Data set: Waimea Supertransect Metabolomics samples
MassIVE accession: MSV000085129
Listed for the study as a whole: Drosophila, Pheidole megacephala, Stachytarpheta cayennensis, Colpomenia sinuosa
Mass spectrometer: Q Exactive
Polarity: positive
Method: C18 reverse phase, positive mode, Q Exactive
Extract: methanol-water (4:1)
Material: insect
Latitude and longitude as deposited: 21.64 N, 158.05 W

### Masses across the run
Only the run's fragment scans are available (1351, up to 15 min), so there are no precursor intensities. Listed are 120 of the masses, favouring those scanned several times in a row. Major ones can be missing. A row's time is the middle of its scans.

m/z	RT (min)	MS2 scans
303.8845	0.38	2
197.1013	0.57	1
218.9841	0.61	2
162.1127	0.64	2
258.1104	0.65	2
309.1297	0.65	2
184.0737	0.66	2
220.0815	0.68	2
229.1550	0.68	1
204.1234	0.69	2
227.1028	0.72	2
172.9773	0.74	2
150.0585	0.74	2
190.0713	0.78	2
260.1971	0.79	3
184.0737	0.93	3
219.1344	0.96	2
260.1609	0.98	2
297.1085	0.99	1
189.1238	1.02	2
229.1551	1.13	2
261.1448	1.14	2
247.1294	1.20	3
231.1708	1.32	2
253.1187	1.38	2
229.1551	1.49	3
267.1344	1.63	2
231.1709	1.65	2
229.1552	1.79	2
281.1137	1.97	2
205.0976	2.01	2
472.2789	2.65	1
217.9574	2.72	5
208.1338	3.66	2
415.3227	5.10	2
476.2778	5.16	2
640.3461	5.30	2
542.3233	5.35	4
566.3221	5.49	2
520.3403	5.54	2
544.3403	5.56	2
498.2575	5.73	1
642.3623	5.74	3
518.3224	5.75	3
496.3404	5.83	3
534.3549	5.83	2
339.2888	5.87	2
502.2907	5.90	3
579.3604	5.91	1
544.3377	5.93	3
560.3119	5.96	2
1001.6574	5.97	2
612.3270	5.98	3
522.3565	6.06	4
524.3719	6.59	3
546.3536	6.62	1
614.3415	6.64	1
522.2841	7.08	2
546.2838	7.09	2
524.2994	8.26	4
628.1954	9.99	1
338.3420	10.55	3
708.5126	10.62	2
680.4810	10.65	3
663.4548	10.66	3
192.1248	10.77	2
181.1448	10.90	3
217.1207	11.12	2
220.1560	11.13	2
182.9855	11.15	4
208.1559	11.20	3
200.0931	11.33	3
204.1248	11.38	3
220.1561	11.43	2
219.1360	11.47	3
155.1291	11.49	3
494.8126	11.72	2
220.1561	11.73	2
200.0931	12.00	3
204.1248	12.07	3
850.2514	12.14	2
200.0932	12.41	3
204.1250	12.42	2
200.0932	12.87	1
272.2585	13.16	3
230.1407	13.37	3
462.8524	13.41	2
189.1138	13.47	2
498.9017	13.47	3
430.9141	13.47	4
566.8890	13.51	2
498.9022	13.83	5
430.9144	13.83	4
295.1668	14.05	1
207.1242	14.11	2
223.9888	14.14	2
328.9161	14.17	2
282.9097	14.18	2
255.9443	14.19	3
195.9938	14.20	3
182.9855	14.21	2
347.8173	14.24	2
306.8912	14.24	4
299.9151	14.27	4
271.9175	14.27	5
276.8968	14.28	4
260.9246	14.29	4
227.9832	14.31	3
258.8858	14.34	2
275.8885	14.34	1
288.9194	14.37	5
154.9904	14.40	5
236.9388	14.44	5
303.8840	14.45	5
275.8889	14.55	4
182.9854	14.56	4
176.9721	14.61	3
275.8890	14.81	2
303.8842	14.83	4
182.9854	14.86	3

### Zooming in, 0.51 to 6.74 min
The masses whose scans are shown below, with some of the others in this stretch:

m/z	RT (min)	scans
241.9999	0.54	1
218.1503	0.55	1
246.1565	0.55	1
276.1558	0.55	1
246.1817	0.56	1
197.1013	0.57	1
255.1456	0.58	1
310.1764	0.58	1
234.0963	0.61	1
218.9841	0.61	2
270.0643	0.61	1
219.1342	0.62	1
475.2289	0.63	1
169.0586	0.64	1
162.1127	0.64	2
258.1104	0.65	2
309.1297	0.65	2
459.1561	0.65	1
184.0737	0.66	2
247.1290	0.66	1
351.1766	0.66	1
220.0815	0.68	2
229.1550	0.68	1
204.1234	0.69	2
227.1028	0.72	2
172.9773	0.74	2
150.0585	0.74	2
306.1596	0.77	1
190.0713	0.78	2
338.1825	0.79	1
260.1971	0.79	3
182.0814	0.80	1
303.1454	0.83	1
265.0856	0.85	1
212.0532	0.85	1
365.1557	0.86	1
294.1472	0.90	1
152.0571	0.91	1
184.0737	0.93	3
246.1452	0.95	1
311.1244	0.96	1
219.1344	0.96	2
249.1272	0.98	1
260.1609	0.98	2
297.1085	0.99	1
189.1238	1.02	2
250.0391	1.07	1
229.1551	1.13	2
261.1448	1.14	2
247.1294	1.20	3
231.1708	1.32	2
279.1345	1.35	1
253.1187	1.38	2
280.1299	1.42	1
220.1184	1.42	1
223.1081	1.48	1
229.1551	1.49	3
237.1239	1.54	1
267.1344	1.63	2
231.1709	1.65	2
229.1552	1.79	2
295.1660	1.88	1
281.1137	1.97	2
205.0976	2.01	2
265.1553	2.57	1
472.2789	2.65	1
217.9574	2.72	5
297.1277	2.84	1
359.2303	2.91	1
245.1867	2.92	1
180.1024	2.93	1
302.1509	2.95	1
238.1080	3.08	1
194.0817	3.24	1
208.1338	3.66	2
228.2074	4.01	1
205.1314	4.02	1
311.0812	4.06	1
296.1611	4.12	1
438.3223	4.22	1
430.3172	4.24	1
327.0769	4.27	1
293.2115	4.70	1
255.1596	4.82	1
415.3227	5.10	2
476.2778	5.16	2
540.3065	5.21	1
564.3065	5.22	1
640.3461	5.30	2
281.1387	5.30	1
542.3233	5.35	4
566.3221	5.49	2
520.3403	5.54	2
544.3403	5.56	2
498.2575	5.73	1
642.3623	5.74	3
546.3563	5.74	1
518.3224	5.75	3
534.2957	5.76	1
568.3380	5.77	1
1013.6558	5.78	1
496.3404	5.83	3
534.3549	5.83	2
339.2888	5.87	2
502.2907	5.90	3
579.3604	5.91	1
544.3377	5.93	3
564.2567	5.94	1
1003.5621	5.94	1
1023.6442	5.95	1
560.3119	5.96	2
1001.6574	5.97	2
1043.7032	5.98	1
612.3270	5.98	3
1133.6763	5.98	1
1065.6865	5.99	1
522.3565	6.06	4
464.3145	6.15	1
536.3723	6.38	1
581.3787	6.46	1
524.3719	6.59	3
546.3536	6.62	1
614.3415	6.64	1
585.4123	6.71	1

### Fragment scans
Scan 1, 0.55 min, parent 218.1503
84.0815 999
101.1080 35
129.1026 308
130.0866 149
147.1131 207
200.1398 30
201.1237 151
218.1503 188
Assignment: Ion formula C9H20N3O3+; adduct and structure open. Confidence 1.00. Class: Carboxylic acids and derivatives.
Peak formulas, by exact mass:
- 218.1503 precursor
- 201.1237 C9H17N2O3+ (loss of NH3)
- 147.1131 C6H15N2O2+ (loss of C3H5NO)
- 130.0866 C6H12NO2+ (loss of C3H8N2O)
- 129.1026 C6H13N2O+ (loss of C3H7NO2)
- 84.0815 C5H10N+ (loss of C4H10N2O3)

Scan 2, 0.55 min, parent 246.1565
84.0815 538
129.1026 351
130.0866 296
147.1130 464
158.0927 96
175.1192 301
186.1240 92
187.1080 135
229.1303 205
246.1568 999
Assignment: Ion C9H20N5O3+, likely [M+H]+ of C9H19N5O3; structure open. Confidence 0.98. Class: Carboxylic acids and derivatives.
Peak formulas, by exact mass:
- 246.1568 precursor
- 229.1303 C9H17N4O3+ (loss of NH3)
- 187.1080 C8H15N2O3+ (loss of CH5N3)
- 186.1240 C8H16N3O2+ (loss of CH4N2O)
- 175.1192 C6H15N4O2+ (loss of C3H5NO)
- 158.0927 C6H12N3O2+ (loss of C3H8N2O)
- 147.1130 C6H15N2O2+ (loss of C3H5N3O)
- 130.0866 C6H12NO2+ (loss of C3H8N4O)
- 129.1026 C6H13N2O+ (loss of C3H7N3O2)
- 84.0815 C5H10N+ (loss of C4H10N4O3)
Ranked candidates for C9H19N5O3 [M+H]+:
- alanylarginine, CC(N)C(=O)NC(CCCN=C(N)N)C(=O)O (0.08)
- Arginylalanine, CC(NC(=O)C(N)CCCNC(=N)N)C(=O)O (0.08)
- not listed (0.84)

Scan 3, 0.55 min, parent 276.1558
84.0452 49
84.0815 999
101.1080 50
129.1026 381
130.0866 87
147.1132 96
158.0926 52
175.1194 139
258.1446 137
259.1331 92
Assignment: Level 3: related to the [M+H]+ ion of Lysyl-serine, NCCCCC(N)C(=O)NC(CO)C(=O)O, with +C2H2O (+42.0106 Da). Ion C11H22N3O5+, neutral C11H21N3O5. Treat the relationship as a lead only.
Peak formulas, by exact mass:
- 147.1132 C6H15N2O2+ (loss of C5H7NO3)
- 130.0866 C6H12NO2+ (loss of C5H10N2O3)
- 129.1026 C6H13N2O+ (loss of C5H9NO4)
- 101.1080 C5H13N2+ (loss of C6H9NO5)
- 84.0815 C5H10N+ (loss of C6H12N2O5)

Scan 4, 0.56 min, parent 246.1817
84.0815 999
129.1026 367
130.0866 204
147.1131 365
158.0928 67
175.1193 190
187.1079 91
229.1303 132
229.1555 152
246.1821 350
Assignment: Level 3: related to the [M+H]+ ion of C4:0 N-Acyl Lysine, CCCC(=O)NCCCCC(N)C(=O)O, with +CH3N (+29.0265 Da). Likely C11H23N3O3, observed as [M+H]+. The scaffold is a hypothesis.
Peak formulas, by exact mass:
- 246.1821 precursor
- 229.1555 C11H21N2O3+ (loss of NH3)
- 147.1131 C6H15N2O2+ (loss of C5H9NO)
- 130.0866 C6H12NO2+ (loss of C5H12N2O)
- 129.1026 C6H13N2O+ (loss of C5H11NO2)
- 84.0815 C5H10N+ (loss of C6H14N2O3)

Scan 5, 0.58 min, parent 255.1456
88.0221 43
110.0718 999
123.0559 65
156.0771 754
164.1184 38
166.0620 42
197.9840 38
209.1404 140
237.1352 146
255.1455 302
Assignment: [M+H]+ of C11H18N4O3; probably valylhistidine, CC(C)C(N)C(=O)NC(Cc1cnc[nH]1)C(=O)O or a near isomer. Confidence 0.71. Class: Carboxylic acids and derivatives.
Peak formulas, by exact mass:
- 255.1455 precursor
- 237.1352 C11H17N4O2+ (loss of H2O)
- 209.1404 C10H17N4O+ (loss of CH2O2)
- 166.0620 C7H8N3O2+ (loss of C4H11NO)
- 156.0771 C6H10N3O2+ (loss of C5H9NO)
- 123.0559 C6H7N2O+ (loss of C5H12N2O2)
- 110.0718 C5H8N3+ (loss of C6H11NO3)

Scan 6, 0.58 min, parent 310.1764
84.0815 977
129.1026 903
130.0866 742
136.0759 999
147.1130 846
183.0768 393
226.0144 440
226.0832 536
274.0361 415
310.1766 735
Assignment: Ion C15H24N3O4+, likely [M+H]+ of C15H23N3O4; structure open. Confidence 0.97. Class: Carboxylic acids and derivatives.
Peak formulas, by exact mass:
- 310.1766 precursor
- 226.0832 C9H12N3O4+ (loss of C6H12)
- 183.0768 C8H11N2O3+ (loss of C7H13NO)
- 147.1130 C6H15N2O2+ (loss of C9H9NO2)
- 136.0759 C8H10NO+ (loss of C7H14N2O3)
- 130.0866 C6H12NO2+ (loss of C9H12N2O2)
- 129.1026 C6H13N2O+ (loss of C9H11NO3)
- 84.0815 C5H10N+
Ranked candidates for C15H23N3O4 [M+H]+:
- tyrosyllysine, NCCCCC(NC(=O)C(N)Cc1ccc(O)cc1)C(=O)O (0.45)
- H-Lys-Tyr-OH, NCCCCC(N)C(=O)NC(Cc1ccc(O)cc1)C(=O)O (0.06)
- not listed (0.49)

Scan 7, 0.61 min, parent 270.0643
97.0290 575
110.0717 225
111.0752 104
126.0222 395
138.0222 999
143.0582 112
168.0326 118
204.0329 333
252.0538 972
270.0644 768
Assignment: Ion formula C8H16NO7S+; adduct and structure open. Confidence 1.00. Class: Organic sulfonic acids and derivatives.
Peak formulas, by exact mass:
- 270.0644 precursor
- 252.0538 C8H14NO6S+ (loss of H2O)
- 204.0329 C7H10NO4S+
- 168.0326 C4H10NO4S+ (loss of C4H6O3)
- 138.0222 C3H8NO3S+ (loss of C5H8O4)
- 126.0222 C2H8NO3S+ (loss of C6H8O4)
- 97.0290 C5H5O2+

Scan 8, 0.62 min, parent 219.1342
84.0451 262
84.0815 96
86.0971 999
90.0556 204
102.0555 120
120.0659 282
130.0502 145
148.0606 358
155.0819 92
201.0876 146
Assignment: Ion formula C9H19N2O4+; adduct and structure open. Confidence 1.00. Class: Carboxylic acids and derivatives.
Peak formulas, by exact mass:
- 155.0819 C7H11N2O2+
- 148.0606 C5H10NO4+ (loss of C4H9N)
- 130.0502 C5H8NO3+ (loss of C4H11NO)
- 120.0659 C4H10NO3+ (loss of C5H9NO)
- 102.0555 C4H8NO2+ (loss of C5H11NO2)
- 90.0556 C3H8NO2+ (loss of C6H11NO2)
- 86.0971 C5H12N+ (loss of C4H7NO4)
- 84.0815 C5H10N+ (loss of C4H9NO4)
- 84.0451 C4H6NO+ (loss of C5H13NO3)

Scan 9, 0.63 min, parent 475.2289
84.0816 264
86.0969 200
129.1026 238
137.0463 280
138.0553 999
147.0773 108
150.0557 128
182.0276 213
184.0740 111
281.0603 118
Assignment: Fragments with one fitting formula: 147.0773 C5H11N2O3+, 138.0553 C7H8NO2+, 137.0463 C5H5N4O+, 129.1026 C6H13N2O+, 86.0969 C5H12N+, 84.0816 C5H10N+.

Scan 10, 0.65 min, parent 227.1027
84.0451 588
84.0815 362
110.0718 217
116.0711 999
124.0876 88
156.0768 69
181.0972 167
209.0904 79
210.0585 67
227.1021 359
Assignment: [M+H]+ of C10H14N2O4; a weak lead is PyroGlu-Pro, O=C1CCC(C(=O)N2CCCC2C(=O)O)N1 or something close to it. Confidence 0.50. Class: Carboxylic acids and derivatives.
Peak formulas, by exact mass:
- 227.1021 precursor
- 181.0972 C9H13N2O2+ (loss of CH2O2)
- 116.0711 C5H10NO2+ (loss of C5H5NO2)
- 84.0815 C5H10N+ (loss of C5H5NO4)
- 84.0451 C4H6NO+ (loss of C6H9NO3)

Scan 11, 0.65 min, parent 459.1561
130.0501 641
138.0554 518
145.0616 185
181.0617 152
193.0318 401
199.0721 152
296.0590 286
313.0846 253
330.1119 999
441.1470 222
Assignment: Ion C18H27N4O8S+, likely [M+H]+ of C18H26N4O8S; structure open. Confidence 0.97. Class: Carboxylic acids and derivatives.
Peak formulas, by exact mass:
- 441.1470 C18H25N4O7S+ (loss of H2O)
- 296.0590 C11H12N4O4S+•
- 199.0721 C8H11N2O4+
- 193.0318 C10H9O2S+
- 181.0617 C8H9N2O3+
- 145.0616 C5H9N2O3+
- 138.0554 C7H8NO2+
- 130.0501 C5H8NO3+

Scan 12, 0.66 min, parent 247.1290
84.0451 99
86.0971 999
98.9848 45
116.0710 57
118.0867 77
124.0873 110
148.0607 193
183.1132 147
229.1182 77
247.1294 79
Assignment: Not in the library, but it fragments like Isoleucylglutamate (CCC(C)C(N)C(=O)NC(CCC(=O)O)C(=O)O) offset by -14.0157 = -CH2. Likely C10H18N2O5, observed as [M+H]+. Treat the relationship as a lead only.
Peak formulas, by exact mass:
- 247.1294 precursor
- 183.1132 C9H15N2O2+ (loss of CH2O2 + H2O)
- 148.0607 C5H10NO4+ (loss of C5H9NO)
- 86.0971 C5H12N+ (loss of C5H7NO5)
- 84.0451 C4H6NO+ (loss of C6H13NO4)

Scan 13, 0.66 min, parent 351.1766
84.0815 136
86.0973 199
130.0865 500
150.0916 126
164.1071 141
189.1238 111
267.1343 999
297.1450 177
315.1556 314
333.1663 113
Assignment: Ion C14H27N2O8+, likely [M+H]+ of C14H26N2O8; structure open. Confidence 0.76.
Peak formulas, by exact mass:
- 333.1663 C14H25N2O7+ (loss of H2O)
- 315.1556 C14H23N2O6+ (loss of 2 H2O)
- 297.1450 C14H21N2O5+ (loss of 3 H2O)
- 267.1343 C13H19N2O4+
- 189.1238 C8H17N2O3+ (loss of C6H10O5)
- 164.1071 C10H14NO+
- 150.0916 C9H12NO+
- 130.0865 C6H12NO2+
- 86.0973 C5H12N+
- 84.0815 C5H10N+

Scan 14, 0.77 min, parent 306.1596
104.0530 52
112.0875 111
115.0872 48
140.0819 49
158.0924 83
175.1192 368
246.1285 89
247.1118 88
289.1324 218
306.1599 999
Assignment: Ion C11H24N5O3S+, likely [M+H]+ of C11H23N5O3S; structure open. Confidence 0.98. Class: Carboxylic acids and derivatives.
Peak formulas, by exact mass:
- 306.1599 precursor
- 247.1118 C10H19N2O3S+ (loss of CH5N3)
- 246.1285 C10H20N3O2S+ (loss of CH4N2O)
- 175.1192 C6H15N4O2+ (loss of C5H9NOS)
- 158.0924 C6H12N3O2+ (loss of C5H12N2OS)
- 140.0819 C6H10N3O+ (loss of C5H14N2O2S)
- 115.0872 C5H11N2O+ (loss of C6H13N3O2S)
- 112.0875 C5H10N3+ (loss of C6H14N2O3S)
- 104.0530 C4H10NS+
Ranked candidates for C11H23N5O3S [M+H]+:
- Arginylmethionine, CSCCC(NC(=O)C(N)CCCNC(=N)N)C(=O)O (0.21)
- methionylarginine, CSCCC(N)C(=O)NC(CCCNC(=N)N)C(=O)O (0.06)
- not listed (0.73)

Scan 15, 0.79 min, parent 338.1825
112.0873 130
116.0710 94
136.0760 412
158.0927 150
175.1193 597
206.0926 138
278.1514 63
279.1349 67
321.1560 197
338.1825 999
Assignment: Ion C15H24N5O4+, likely [M+H]+ of C15H23N5O4; structure open. Confidence 0.99. Class: Carboxylic acids and derivatives.
Peak formulas, by exact mass:
- 338.1825 precursor
- 279.1349 C14H19N2O4+ (loss of CH5N3)
- 278.1514 C14H20N3O3+ (loss of CH4N2O)
- 206.0926 C10H12N3O2+ (loss of C5H12N2O2)
- 175.1193 C6H15N4O2+ (loss of C9H9NO2)
- 158.0927 C6H12N3O2+ (loss of C9H12N2O2)
- 136.0760 C8H10NO+
- 116.0710 C5H10NO2+
- 112.0873 C5H10N3+
Ranked candidates for C15H23N5O4 [M+H]+:
- Arginyltyrosine, N=C(N)NCCCC(N)C(=O)NC(Cc1ccc(O)cc1)C(=O)O (0.44)
- Kyotorphin, N=C(N)NCCCC(NC(=O)C(N)Cc1ccc(O)cc1)C(=O)O (0.25)
- not listed (0.31)

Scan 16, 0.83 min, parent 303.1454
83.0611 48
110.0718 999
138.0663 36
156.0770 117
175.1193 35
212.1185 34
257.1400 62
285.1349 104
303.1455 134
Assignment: [M+H]+ of C15H18N4O3; a weak lead is Histidinyl-Phenylalanine, NC(Cc1cnc[nH]1)C(=O)NC(Cc1ccccc1)C(=O)O or something close to it. Confidence 0.52. Class: Carboxylic acids and derivatives.
Peak formulas, by exact mass:
- 303.1455 precursor
- 257.1400 C14H17N4O+ (loss of CH2O2)
- 156.0770 C6H10N3O2+ (loss of C9H9NO)
- 110.0718 C5H8N3+ (loss of C10H11NO3)
- 83.0611 C4H7N2+
Ranked candidates for C15H18N4O3 [M+H]+:
- Histidinyl-Phenylalanine, NC(Cc1cnc[nH]1)C(=O)NC(Cc1ccccc1)C(=O)O (0.34)
- Phe-his, NC(Cc1ccccc1)C(=O)NC(Cc1cnc[nH]1)C(=O)O (0.05)
- not listed (0.61)

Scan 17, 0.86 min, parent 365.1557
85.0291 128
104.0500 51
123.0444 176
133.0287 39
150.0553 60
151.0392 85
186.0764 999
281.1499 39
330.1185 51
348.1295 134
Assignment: Ion formula C14H25N2O9+; adduct and structure open. Confidence 1.00. Class: Organooxygen compounds.
Peak formulas, by exact mass:
- 348.1295 C14H22NO9+ (loss of NH3)
- 186.0764 C8H12NO4+ (loss of C6H13NO5)
- 151.0392 C8H7O3+
- 150.0553 C8H8NO2+
- 123.0444 C7H7O2+
- 104.0500 C7H6N+
- 85.0291 C4H5O2+

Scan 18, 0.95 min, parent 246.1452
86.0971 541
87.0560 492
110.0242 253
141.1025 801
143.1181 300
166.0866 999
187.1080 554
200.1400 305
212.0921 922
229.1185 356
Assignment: Ion C10H20N3O4+, likely [M+H]+ of C10H19N3O4; structure open. Confidence 0.99. Class: Carboxylic acids and derivatives.
Peak formulas, by exact mass:
- 229.1185 C10H17N2O4+ (loss of NH3)
- 200.1400 C9H18N3O2+ (loss of CH2O2)
- 187.1080 C8H15N2O3+ (loss of C2H5NO)
- 166.0866 C9H12NO2+
- 143.1181 C7H15N2O+ (loss of C3H5NO3)
- 141.1025 C7H13N2O+ (loss of C3H7NO3)
- 110.0242 C5H4NO2+
- 87.0560 C3H7N2O+ (loss of C7H13NO3)
- 86.0971 C5H12N+ (loss of C5H8N2O4)
Ranked candidates for C10H19N3O4 [M+H]+:
- Asparaginyl-Isoleucine, CCC(C)C(NC(=O)C(N)CC(N)=O)C(=O)O (0.18)
- Asn-Leu, CC(C)CC(NC(=O)C(N)CC(N)=O)C(=O)O (0.04)
- not listed (0.78)

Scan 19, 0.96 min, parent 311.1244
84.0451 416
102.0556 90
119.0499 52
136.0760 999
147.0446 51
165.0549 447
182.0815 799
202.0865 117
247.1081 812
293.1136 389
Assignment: Putatively alpha-Glutamyl-Tyrosine (C14H18N2O6, [M+H]+): NC(CCC(=O)O)C(O)=NC(Cc1ccc(O)cc1)C(=O)O. Belongs to Carboxylic acids and derivatives.
Peak formulas, by exact mass:
- 293.1136 C14H17N2O5+ (loss of H2O)
- 247.1081 C13H15N2O3+ (loss of CH2O2 + H2O)
- 202.0865 C12H12NO2+ (loss of C2H7NO4)
- 182.0815 C9H12NO3+ (loss of C5H7NO3)
- 165.0549 C9H9O3+ (piece *C(Cc1ccc(O)cc1)C(=O)O)
- 136.0760 C8H10NO+ tyrosine immonium
- 102.0556 C4H8NO2+ (piece *C(N)CCC(=O)O)
- 84.0451 C4H6NO+

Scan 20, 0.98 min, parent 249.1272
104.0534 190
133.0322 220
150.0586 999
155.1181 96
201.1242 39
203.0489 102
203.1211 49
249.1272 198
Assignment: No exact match. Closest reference: Met-C4:0, CCCC(=O)NC(CCSC)C(=O)O ([M+H]+ 220.1002), shifted by +29.0265 (+CH3N). Likely C10H20N2O3S, observed as [M+H]+. Treat the relationship as a lead only.
Peak formulas, by exact mass:
- 249.1272 precursor
- 201.1242 C9H17N2O3+ (loss of CH4S)
- 155.1181 C8H15N2O+ (loss of C2H6O2S)
- 150.0586 C5H12NO2S+ (loss of C5H9NO)
- 133.0322 C5H9O2S+ (loss of C5H12N2O)
- 104.0534 C4H10NS+ (loss of C6H11NO3)

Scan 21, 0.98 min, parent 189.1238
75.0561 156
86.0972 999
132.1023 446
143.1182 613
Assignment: Ion C8H17N2O3+, likely [M+H]+ of C8H16N2O3; structure open. Confidence 0.98. Class: Carboxylic acids and derivatives.
Peak formulas, by exact mass:
- 143.1182 C7H15N2O+ (loss of CH2O2)
- 132.1023 C6H14NO2+ (loss of C2H3NO)
- 86.0972 C5H12N+ (loss of C3H5NO3)
- 75.0561 C2H7N2O+ (loss of C6H10O2)
Ranked candidates for C8H16N2O3 [M+H]+:
- Gly-Ile, CCC(C)C(NC(=O)CN)C(=O)O (0.16)
- Gly-Leu, CC(C)CC(NC(=O)CN)C(=O)O (0.12)
- not listed (0.72)

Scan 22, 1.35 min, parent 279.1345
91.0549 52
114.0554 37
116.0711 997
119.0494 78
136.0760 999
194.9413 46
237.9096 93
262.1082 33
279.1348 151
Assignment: Neutral formula C14H18N2O4 ([M+H]+); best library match tyrosyl-proline, SMILES NC(Cc1ccc(O)cc1)C(=O)N1CCCC1C(=O)O. (Carboxylic acids and derivatives).
Peak formulas, by exact mass:
- 279.1348 precursor
- 262.1082 C14H16NO4+ (loss of NH3)
- 136.0760 C8H10NO+ tyrosine immonium
- 119.0494 C8H7O+ (loss of C6H12N2O3)
- 116.0711 C5H10NO2+ (piece *N1CCCC1C(=O)O)
- 114.0554 C5H8NO2+ (piece *N1CCCC1C(=O)O)
- 91.0549 C7H7+ benzyl/tropylium

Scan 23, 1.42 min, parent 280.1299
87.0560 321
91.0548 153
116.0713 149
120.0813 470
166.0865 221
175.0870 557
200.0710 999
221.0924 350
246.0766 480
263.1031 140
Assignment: asparaginyl-phenylalanine, C13H17N3O4, [M+H]+, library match (level 2). SMILES NC(=O)CC(N)C(=O)NC(Cc1ccccc1)C(=O)O. Class: Organic acids and derivatives / Carboxylic acids and derivatives.
Peak formulas, by exact mass:
- 263.1031 C13H15N2O4+ (loss of NH3)
- 221.0924 C11H13N2O3+ (piece *C(N)C(=O)NC(Cc1ccccc1)C(=O)O)
- 200.0710 C12H10NO2+
- 175.0870 C10H11N2O+ (loss of C3H7NO3)
- 166.0865 C9H12NO2+ (piece *NC(Cc1ccccc1)C(=O)O)
- 120.0813 C8H10N+ phenylalanine immonium
- 91.0548 C7H7+ benzyl/tropylium
- 87.0560 C3H7N2O+ (loss of C10H11NO3)

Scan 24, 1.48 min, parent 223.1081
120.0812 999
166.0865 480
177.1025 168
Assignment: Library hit: Glycyl-L-phenylalanine; C11H14N2O3; [M+H]+; c1(CC(NC(=O)CN)C(=O)O)ccccc1. Class: Organic acids and derivatives / Carboxylic acids and derivatives.
Peak formulas, by exact mass:
- 177.1025 C10H13N2O+ (loss of CH2O2)
- 166.0865 C9H12NO2+ (piece *NC(Cc1ccccc1)C(=O)O)
- 120.0812 C8H10N+ phenylalanine immonium

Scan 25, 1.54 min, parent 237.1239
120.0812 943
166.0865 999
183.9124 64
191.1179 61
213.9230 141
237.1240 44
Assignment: Ion C12H17N2O3+, likely [M+H]+ of C12H16N2O3; structure open. Confidence 0.99. Class: Carboxylic acids and derivatives.
Peak formulas, by exact mass:
- 237.1240 precursor
- 191.1179 C11H15N2O+ (loss of CH2O2)
- 166.0865 C9H12NO2+ (loss of C3H5NO)
- 120.0812 C8H10N+ (loss of C4H7NO3)
Ranked candidates for C12H16N2O3 [M+H]+:
- Ala-phe, CC(N)C(=O)NC(Cc1ccccc1)C(=O)O (0.30)
- not listed (0.70)

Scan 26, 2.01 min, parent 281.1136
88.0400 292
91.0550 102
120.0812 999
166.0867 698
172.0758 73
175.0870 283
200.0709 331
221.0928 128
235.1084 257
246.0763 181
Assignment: Neutral formula C13H16N2O5 ([M+H]+); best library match Asp-Phe, SMILES NC(CC(=O)O)C(=O)NC(Cc1ccccc1)C(=O)O. Regioisomers cannot be ruled out by MS2. Class: Carboxylic acids and derivatives.
Peak formulas, by exact mass:
- 246.0763 C13H12NO4+ (loss of H2O + NH3)
- 235.1084 C12H15N2O3+ (loss of CH2O2)
- 221.0928 C11H13N2O3+ (piece *C(N)C(=O)NC(Cc1ccccc1)C(=O)O)
- 200.0709 C12H10NO2+
- 175.0870 C10H11N2O+ (loss of C3H6O4)
- 172.0758 C11H10NO+ (loss of C2H7NO4)
- 166.0867 C9H12NO2+ (piece *NC(Cc1ccccc1)C(=O)O)
- 120.0812 C8H10N+ phenylalanine immonium
- 91.0550 C7H7+ benzyl/tropylium
- 88.0400 C3H6NO2+ (loss of C10H11NO3)

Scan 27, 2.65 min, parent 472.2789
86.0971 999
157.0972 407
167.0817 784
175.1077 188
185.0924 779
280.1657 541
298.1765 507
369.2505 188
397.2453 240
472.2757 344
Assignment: Ion C21H38N5O7+, likely [M+H]+ of C21H37N5O7; structure open. Confidence 0.95. Class: Polypeptides.
Peak formulas, by exact mass:
- 472.2757 precursor
- 397.2453 C19H33N4O5+ (loss of C2H5NO2)
- 369.2505 C18H33N4O4+ (loss of C3H5NO3)
- 298.1765 C14H24N3O4+ (loss of C7H14N2O3)
- 185.0924 C8H13N2O3+
- 175.1077 C7H15N2O3+
- 167.0817 C8H11N2O2+
- 157.0972 C7H13N2O2+
- 86.0971 C5H12N+
Ranked candidates for C21H37N5O7 [M+H]+:
- CCC(C)C(NC(=O)C(CO)NC(=O)C1CCCN1)C(=O)NC(C(=O)NCC(=O)O)C(C)C (in silico) (0.10)
- CC(C)CC(NC(=O)C(CO)NC(=O)C1CCCN1)C(=O)NC(C(=O)NCC(=O)O)C(C)C (in silico) (0.03)
- not listed (0.87)

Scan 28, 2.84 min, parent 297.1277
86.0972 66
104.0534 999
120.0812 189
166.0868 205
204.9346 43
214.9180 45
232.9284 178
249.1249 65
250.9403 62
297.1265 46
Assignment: [M+H]+ of C14H20N2O3S; a weak lead is H-Met-Phe-OH, CSCCC(N)C(=O)NC(Cc1ccccc1)C(=O)O or something close to it. Confidence 0.66. Class: Carboxylic acids and derivatives.
Peak formulas, by exact mass:
- 297.1265 precursor
- 249.1249 C13H17N2O3+ (loss of CH4S)
- 166.0868 C9H12NO2+ (loss of C5H9NOS)
- 120.0812 C8H10N+ (loss of C6H11NO3S)
- 104.0534 C4H10NS+ (loss of C10H11NO3)
- 86.0972 C5H12N+

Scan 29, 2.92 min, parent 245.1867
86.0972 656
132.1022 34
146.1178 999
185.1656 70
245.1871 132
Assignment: Ion C12H25N2O3+, likely [M+H]+ of C12H24N2O3; structure open. Confidence 0.99. Class: Carboxylic acids and derivatives.
Peak formulas, by exact mass:
- 245.1871 precursor
- 185.1656 C10H21N2O+ (loss of C2H4O2)
- 146.1178 C7H16NO2+ (loss of C5H9NO)
- 86.0972 C5H12N+ (loss of C7H13NO3)
Ranked candidates for C12H24N2O3 [M+H]+:
- COC(=O)C(CC(C)C)NC(=O)C(N)C(C)C (0.12)
- not listed (0.88)

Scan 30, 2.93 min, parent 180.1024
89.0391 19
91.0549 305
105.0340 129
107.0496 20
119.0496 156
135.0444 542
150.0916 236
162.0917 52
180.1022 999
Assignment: Ion C10H14NO2+, likely [M+H]+ of C10H13NO2; structure open. Confidence 0.99. Class: Benzene and substituted derivatives.
Peak formulas, by exact mass:
- 180.1022 precursor
- 162.0917 C10H12NO+ (loss of H2O)
- 150.0916 C9H12NO+ (loss of CH2O)
- 135.0444 C8H7O2+ (loss of C2H7N)
- 119.0496 C8H7O+ (loss of C2H7NO)
- 105.0340 C7H5O+ (loss of C3H9NO)
- 91.0549 C7H7+ (loss of C3H7NO2)

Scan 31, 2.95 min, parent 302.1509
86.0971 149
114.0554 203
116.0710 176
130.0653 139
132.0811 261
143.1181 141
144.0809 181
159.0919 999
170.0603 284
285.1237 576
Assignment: Formula C16H19N3O3, ion [M+H]+. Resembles trp-pro (NC(Cc1c[nH]c2ccccc12)C(=O)N1CCCC1C(=O)O) but not peak for peak; possibly an isomer. Class: Organic acids and derivatives / Carboxylic acids and derivatives.
Peak formulas, by exact mass:
- 285.1237 C16H17N2O3+ (loss of NH3)
- 170.0603 C11H8NO+ (loss of C5H12N2O2)
- 159.0919 C10H11N2+ (loss of C6H9NO3)
- 144.0809 C10H10N+ (loss of C6H10N2O3)
- 132.0811 C9H10N+ (loss of C7H10N2O3)

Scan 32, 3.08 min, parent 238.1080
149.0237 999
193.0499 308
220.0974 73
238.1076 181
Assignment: Ion formula C12H16NO4+; adduct and structure open. Confidence 1.00. Class: Benzene and substituted derivatives.
Peak formulas, by exact mass:
- 238.1076 precursor
- 220.0974 C12H14NO3+ (loss of H2O)
- 193.0499 C10H9O4+ (loss of C2H7N)
- 149.0237 C8H5O3+ (loss of C4H11NO)

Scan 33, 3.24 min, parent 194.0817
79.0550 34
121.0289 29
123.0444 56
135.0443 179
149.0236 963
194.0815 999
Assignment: Ion formula C10H12NO3+; adduct and structure open. Confidence 1.00. Class: Benzene and substituted derivatives.
Peak formulas, by exact mass:
- 194.0815 precursor
- 149.0236 C8H5O3+ (loss of C2H7N)
- 135.0443 C8H7O2+ (loss of C2H5NO)
- 123.0444 C7H7O2+ (loss of C3H5NO)

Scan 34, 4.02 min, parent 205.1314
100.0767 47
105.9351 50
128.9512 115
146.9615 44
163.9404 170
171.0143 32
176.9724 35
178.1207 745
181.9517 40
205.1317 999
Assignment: Ion formula C10H18N2NaO+; adduct and structure open. Confidence 0.94.
Peak formulas, by exact mass:
- 205.1317 precursor
- 178.1207 C9H17NNaO+ (loss of HCN)
- 100.0767 C5H10NO+ (loss of C5H8NNa)

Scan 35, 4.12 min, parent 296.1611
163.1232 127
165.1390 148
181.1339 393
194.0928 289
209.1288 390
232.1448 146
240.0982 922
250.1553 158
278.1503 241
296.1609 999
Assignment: Ion C14H22N3O4+, likely [M+H]+ of C14H21N3O4; structure open. Confidence 0.95. Class: Carboxylic acids and derivatives.
Peak formulas, by exact mass:
- 296.1609 precursor
- 278.1503 C14H20N3O3+ (loss of H2O)
- 250.1553 C13H20N3O2+ (loss of CH2O2)
- 240.0982 C10H14N3O4+ (loss of C4H8)
- 232.1448 C13H18N3O+ (loss of CH2O2 + H2O)
- 209.1288 C11H17N2O2+ (loss of C3H5NO2)
- 194.0928 C9H12N3O2+ (loss of C5H10O2)
- 181.1339 C10H17N2O+ (loss of C4H5NO3)
- 165.1390 C10H17N2+ (loss of C4H5NO4)
- 163.1232 C10H15N2+ (loss of C4H7NO4)

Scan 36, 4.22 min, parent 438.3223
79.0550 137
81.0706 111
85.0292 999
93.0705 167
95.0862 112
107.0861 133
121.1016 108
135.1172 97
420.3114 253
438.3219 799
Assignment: Level 3: CAR 18:3;O | C25H43NO5 | [M+H]+. The places of the oxygens and of any double bond are not determined.
Peak formulas, by exact mass:
- 438.3219 precursor
- 420.3114 C25H42NO4+ (loss of H2O)
- 135.1172 C10H15+
- 121.1016 C9H13+
- 107.0861 C8H11+
- 95.0862 C7H11+
- 93.0705 C7H9+
- 85.0292 C4H5O2+
- 81.0706 C6H9+
- 79.0550 C6H7+

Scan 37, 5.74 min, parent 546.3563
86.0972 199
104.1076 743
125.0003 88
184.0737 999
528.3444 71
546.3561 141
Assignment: Fragments are those of a lysophosphatidylcholine. Mass fits LPC 20:3, C28H52NO7P, as [M+H]+. The chain is known only by its carbons and double bonds.
Peak formulas, by exact mass:
- 546.3561 precursor
- 184.0737 C5H15NO4P+
- 125.0003 C2H6O4P+
- 104.1076 C5H14NO+
- 86.0972 C5H12N+

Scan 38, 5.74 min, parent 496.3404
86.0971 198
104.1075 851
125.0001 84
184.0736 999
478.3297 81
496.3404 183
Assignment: Fragments are those of a lysophosphatidylcholine. Mass fits LPC 16:0, C24H50NO7P, as [M+H]+. The spectrum gives chain length, not branching or attachment site.
Peak formulas, by exact mass:
- 496.3404 precursor
- 478.3297 C24H49NO6P+ (loss of H2O)
- 184.0736 C5H15NO4P+
- 125.0001 C2H6O4P+
- 104.1075 C5H14NO+
- 86.0971 C5H12N+

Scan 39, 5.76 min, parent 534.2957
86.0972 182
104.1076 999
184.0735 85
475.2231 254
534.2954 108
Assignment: Comes out with scan 38, and together they fit one molecule, C24H50NO7P, as [M+H]+ there and [M+K]+ here. Likely the lipid LPC 16:0 (C24H50NO7P, [M+K]+). Confidence 0.82.
Peak formulas, by exact mass:
- 534.2954 precursor
- 475.2231 C21H41KO7P+ (loss of C3H9N)
- 104.1076 C5H14NO+
- 86.0972 C5H12N+

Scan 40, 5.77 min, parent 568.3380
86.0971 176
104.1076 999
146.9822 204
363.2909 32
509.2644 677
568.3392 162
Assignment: Appears at about the same time as scan 37, and the two masses fit one molecule, C28H52NO7P, as [M+H]+ there and [M+Na]+ here. So this ion is probably C28H52NNaO7P+.
Peak formulas, by exact mass:
- 568.3392 precursor
- 146.9822 C2H5NaO4P+
- 104.1076 C5H14NO+
- 86.0971 C5H12N+

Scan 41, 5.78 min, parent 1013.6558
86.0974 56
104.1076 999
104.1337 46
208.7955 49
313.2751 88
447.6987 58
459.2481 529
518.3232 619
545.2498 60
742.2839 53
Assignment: Comes out with scan 38, and the two masses fit one molecule, C24H50NO7P, as [M+H]+ there and [2M+Na]+ here. The ion is then C48H100N2NaO14P2+.
Peak formulas, by exact mass:
- 518.3232 C24H50NNaO7P+
- 104.1076 C5H14NO+
- 86.0974 C5H12N+

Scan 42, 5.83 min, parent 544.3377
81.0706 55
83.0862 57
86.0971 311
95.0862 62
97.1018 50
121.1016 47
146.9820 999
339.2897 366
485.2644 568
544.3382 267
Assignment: Ion formula C26H52NNaO7P+; adduct and structure open. Confidence 0.99. Class: Glycerophospholipids.
Peak formulas, by exact mass:
- 544.3382 precursor
- 485.2644 C23H43NaO7P+ (loss of C3H9N)
- 339.2897 C19H40NaO3+
- 146.9820 C2H5NaO4P+
- 121.1016 C9H13+
- 97.1018 C7H13+
- 95.0862 C7H11+
- 86.0971 C5H12N+
- 83.0862 C6H11+
- 81.0706 C6H9+

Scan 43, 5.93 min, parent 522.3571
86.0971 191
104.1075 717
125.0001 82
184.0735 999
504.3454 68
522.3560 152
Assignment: [M+H]+ of LPC 18:1, C26H52NO7P (rule-based lipid annotation).
Peak formulas, by exact mass:
- 522.3560 precursor
- 504.3454 C26H51NO6P+ (loss of H2O)
- 184.0735 C5H15NO4P+
- 125.0001 C2H6O4P+
- 104.1075 C5H14NO+
- 86.0971 C5H12N+

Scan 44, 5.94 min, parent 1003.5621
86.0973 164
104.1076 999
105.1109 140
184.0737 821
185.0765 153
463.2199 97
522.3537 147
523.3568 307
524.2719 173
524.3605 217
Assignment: Fragments with one fitting formula: 104.1076 C5H14NO+, 86.0973 C5H12N+.

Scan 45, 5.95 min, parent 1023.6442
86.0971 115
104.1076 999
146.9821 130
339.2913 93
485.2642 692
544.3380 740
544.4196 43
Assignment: Fragments with one fitting formula: 104.1076 C5H14NO+, 86.0971 C5H12N+.

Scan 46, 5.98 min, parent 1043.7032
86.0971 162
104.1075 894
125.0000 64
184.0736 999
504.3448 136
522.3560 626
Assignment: Comes out with scan 43, and the two masses fit one molecule, C26H52NO7P, as [M+H]+ there and [2M+H]+ here. The ion is then C52H105N2O14P2+.
Peak formulas, by exact mass:
- 184.0736 C5H15NO4P+
- 125.0000 C2H6O4P+
- 104.1075 C5H14NO+
- 86.0971 C5H12N+

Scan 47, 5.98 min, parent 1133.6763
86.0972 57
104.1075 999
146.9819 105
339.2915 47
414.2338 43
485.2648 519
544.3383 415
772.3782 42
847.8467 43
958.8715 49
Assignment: Fragments with one fitting formula: 104.1075 C5H14NO+, 86.0972 C5H12N+.

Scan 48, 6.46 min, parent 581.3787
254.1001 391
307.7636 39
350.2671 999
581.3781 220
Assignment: [M+Na]+ of C29H54N2O8; a weak lead is CCCCCCCCCCCCCC(=O)NC(C(=O)OC1OC(CO)C(O)C(O)C1NC(=O)CCC)C(C)C or something close to it. Confidence 0.57.
Peak formulas, by exact mass:
- 581.3781 precursor
- 350.2671 C19H37NNaO3+
- 254.1001 C10H17NNaO5+

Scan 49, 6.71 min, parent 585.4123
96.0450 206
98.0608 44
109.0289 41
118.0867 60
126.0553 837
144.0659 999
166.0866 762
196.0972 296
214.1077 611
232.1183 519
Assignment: Ion formula probably C31H57N2O8+. Confidence 0.84. Class: Organooxygen compounds.
Peak formulas, by exact mass:
- 232.1183 C10H18NO5+
- 214.1077 C10H16NO4+
- 196.0972 C10H14NO3+
- 166.0866 C9H12NO2+
- 144.0659 C6H10NO3+
- 126.0553 C6H8NO2+
- 118.0867 C5H12NO2+
- 109.0289 C6H5O2+
- 98.0608 C5H8NO+
- 96.0450 C5H6NO+

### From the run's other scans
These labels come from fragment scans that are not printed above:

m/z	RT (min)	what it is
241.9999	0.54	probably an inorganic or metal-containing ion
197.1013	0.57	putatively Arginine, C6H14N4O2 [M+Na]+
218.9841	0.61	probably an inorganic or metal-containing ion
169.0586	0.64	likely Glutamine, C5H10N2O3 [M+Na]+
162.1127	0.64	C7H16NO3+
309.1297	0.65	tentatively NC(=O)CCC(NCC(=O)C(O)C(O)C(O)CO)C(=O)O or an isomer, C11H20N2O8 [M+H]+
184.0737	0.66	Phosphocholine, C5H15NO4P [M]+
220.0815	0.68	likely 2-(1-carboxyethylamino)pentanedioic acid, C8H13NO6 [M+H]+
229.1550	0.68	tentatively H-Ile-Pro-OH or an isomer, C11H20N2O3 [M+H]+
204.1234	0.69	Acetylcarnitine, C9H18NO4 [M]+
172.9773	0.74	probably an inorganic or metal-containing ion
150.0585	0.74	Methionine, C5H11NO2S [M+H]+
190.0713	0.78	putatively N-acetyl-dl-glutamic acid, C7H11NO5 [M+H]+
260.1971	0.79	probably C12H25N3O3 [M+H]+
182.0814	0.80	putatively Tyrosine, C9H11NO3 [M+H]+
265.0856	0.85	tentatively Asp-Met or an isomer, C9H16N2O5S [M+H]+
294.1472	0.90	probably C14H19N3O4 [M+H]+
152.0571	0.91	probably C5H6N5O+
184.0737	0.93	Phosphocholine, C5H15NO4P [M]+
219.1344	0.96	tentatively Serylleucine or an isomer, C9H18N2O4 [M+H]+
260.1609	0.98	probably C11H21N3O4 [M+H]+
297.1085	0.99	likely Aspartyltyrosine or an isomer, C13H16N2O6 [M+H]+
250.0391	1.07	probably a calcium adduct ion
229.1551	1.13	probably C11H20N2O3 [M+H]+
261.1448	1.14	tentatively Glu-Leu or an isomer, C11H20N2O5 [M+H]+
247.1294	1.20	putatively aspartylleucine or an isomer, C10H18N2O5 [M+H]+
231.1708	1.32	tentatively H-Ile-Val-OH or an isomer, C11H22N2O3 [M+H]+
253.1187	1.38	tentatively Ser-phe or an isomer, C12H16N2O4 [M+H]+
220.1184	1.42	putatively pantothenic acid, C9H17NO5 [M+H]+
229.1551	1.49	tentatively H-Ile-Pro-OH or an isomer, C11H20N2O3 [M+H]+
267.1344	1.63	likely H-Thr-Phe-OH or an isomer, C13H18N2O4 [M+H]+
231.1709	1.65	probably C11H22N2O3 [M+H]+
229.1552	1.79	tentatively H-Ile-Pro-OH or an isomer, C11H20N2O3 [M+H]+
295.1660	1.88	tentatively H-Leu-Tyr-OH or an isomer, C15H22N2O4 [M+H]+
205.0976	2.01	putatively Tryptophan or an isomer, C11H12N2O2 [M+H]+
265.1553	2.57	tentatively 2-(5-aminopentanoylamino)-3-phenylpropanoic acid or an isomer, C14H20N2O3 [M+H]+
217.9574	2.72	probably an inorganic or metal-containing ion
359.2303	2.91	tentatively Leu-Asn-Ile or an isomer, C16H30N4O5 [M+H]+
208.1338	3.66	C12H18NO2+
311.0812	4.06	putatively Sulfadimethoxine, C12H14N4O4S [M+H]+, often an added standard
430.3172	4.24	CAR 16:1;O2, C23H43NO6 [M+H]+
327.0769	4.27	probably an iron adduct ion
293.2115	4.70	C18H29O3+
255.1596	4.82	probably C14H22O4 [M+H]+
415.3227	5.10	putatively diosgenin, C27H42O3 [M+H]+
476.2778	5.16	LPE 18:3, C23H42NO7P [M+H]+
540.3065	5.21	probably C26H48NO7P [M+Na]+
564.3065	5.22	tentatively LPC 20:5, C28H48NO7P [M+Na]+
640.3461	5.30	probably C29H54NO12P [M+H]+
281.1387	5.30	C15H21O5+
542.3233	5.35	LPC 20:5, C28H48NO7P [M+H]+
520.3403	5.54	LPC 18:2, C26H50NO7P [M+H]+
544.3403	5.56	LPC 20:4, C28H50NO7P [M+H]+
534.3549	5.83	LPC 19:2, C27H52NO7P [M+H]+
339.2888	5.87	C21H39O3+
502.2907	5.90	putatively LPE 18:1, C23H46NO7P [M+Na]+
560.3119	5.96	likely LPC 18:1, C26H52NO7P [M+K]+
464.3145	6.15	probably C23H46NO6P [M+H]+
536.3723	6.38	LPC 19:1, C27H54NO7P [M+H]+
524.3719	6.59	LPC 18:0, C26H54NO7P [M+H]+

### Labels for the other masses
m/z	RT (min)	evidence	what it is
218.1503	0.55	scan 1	C9H20N3O3+
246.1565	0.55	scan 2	probably C9H19N5O3 [M+H]+
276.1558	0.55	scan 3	probably C11H21N3O5 [M+H]+
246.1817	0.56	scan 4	probably C11H23N3O3 [M+H]+
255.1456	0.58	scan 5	likely valylhistidine or an isomer, C11H18N4O3 [M+H]+
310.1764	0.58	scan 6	probably C15H23N3O4 [M+H]+
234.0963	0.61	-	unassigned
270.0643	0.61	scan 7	C8H16NO7S+
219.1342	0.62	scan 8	C9H19N2O4+
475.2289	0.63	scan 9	unassigned
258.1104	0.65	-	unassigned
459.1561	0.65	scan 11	probably C18H26N4O8S [M+H]+
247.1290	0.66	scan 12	probably C10H18N2O5 [M+H]+
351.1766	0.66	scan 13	probably C14H26N2O8 [M+H]+
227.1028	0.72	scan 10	tentatively PyroGlu-Pro or an isomer, C10H14N2O4 [M+H]+
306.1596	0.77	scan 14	probably C11H23N5O3S [M+H]+
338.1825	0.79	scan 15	probably C15H23N5O4 [M+H]+
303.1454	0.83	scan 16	tentatively Histidinyl-Phenylalanine or an isomer, C15H18N4O3 [M+H]+
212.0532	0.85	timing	probably [M+Na]+ of the molecule that gives 190.0713 (putatively N-acetyl-dl-glutamic acid)
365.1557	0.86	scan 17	C14H25N2O9+
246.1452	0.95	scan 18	probably C10H19N3O4 [M+H]+
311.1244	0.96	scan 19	putatively alpha-Glutamyl-Tyrosine, C14H18N2O6 [M+H]+
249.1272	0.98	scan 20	probably C10H20N2O3S [M+H]+
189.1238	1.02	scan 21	probably C8H16N2O3 [M+H]+
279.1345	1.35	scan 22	putatively tyrosyl-proline, C14H18N2O4 [M+H]+
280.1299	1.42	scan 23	putatively asparaginyl-phenylalanine, C13H17N3O4 [M+H]+
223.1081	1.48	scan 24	putatively Glycyl-L-phenylalanine, C11H14N2O3 [M+H]+
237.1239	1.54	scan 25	probably C12H16N2O3 [M+H]+
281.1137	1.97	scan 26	putatively Asp-Phe, C13H16N2O5 [M+H]+
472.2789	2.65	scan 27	probably C21H37N5O7 [M+H]+
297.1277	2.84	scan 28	tentatively H-Met-Phe-OH or an isomer, C14H20N2O3S [M+H]+
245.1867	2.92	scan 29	probably C12H24N2O3 [M+H]+
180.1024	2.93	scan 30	probably C10H13NO2 [M+H]+
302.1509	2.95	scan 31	tentatively trp-pro or an isomer, C16H19N3O3 [M+H]+
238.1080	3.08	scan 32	C12H16NO4+
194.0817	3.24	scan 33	C10H12NO3+
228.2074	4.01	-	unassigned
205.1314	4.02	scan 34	C10H18N2NaO+
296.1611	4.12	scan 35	probably C14H21N3O4 [M+H]+
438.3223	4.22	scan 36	CAR 18:3;O, C25H43NO5 [M+H]+
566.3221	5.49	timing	probably [M+Na]+ of the molecule that gives 544.3403 (LPC 20:4)
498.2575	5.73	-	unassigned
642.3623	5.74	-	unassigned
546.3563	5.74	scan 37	LPC 20:3, C28H52NO7P [M+H]+
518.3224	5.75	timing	probably [M+Na]+ of the molecule that gives 496.3404 (LPC 16:0)
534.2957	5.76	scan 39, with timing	probably [M+K]+ of the molecule that gives 496.3404 (LPC 16:0)
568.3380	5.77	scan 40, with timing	probably [M+Na]+ of the molecule that gives 546.3563 (LPC 20:3)
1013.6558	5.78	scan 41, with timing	probably [2M+Na]+ of the molecule that gives 496.3404 (LPC 16:0)
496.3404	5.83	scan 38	LPC 16:0, C24H50NO7P [M+H]+
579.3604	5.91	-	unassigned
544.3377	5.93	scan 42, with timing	probably [M+Na]+ of the molecule that gives 560.3119 (likely LPC 18:1)
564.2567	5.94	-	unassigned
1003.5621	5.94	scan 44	unassigned
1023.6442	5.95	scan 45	unassigned
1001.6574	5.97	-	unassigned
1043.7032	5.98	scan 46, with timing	probably [2M+H]+ of the molecule that gives 522.3565 (LPC 18:1)
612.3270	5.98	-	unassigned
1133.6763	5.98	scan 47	unassigned
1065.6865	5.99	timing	probably [2M+Na]+ of the molecule that gives 522.3565 (LPC 18:1)
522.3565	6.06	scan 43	LPC 18:1, C26H52NO7P [M+H]+
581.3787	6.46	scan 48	tentatively CCCCCCCCCCCCCC(=O)NC(C(=O)OC1OC(CO)C(O)C(O)C1NC(=O)CCC)C(C)C or an isomer, C29H54N2O8 [M+Na]+
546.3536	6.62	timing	probably [M+Na]+ of the molecule that gives 524.3719 (LPC 18:0)
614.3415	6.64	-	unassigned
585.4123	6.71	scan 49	tentatively C31H57N2O8+

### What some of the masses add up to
- At 0.78 min, 2 masses probably come from one molecule, putatively N-acetyl-dl-glutamic acid (C7H11NO5): 190.0713 [M+H]+ and 212.0532 [M+Na]+.
- At 5.56 min, 2 masses probably come from one molecule, LPC 20:4 (C28H50NO7P): 544.3403 [M+H]+ and 566.3221 [M+Na]+.
- At 5.74 min, 2 masses probably come from one molecule, LPC 20:3 (C28H52NO7P): 546.3563 [M+H]+ and 568.3380 [M+Na]+.
- At 5.83 min, 4 masses probably come from one molecule, LPC 16:0 (C24H50NO7P): 496.3404 [M+H]+, 518.3224 [M+Na]+, 534.2957 [M+K]+ and 1013.6558 [2M+Na]+.
- At 5.96 min, 2 masses probably come from one molecule, likely LPC 18:1 (C26H52NO7P): 560.3119 [M+K]+ and 544.3377 [M+Na]+.
- At 6.06 min, 3 masses probably come from one molecule, LPC 18:1 (C26H52NO7P): 522.3565 [M+H]+, 1043.7032 [2M+H]+ and 1065.6865 [2M+Na]+.
- At 6.59 min, 2 masses probably come from one molecule, LPC 18:0 (C26H54NO7P): 524.3719 [M+H]+ and 546.3536 [M+Na]+.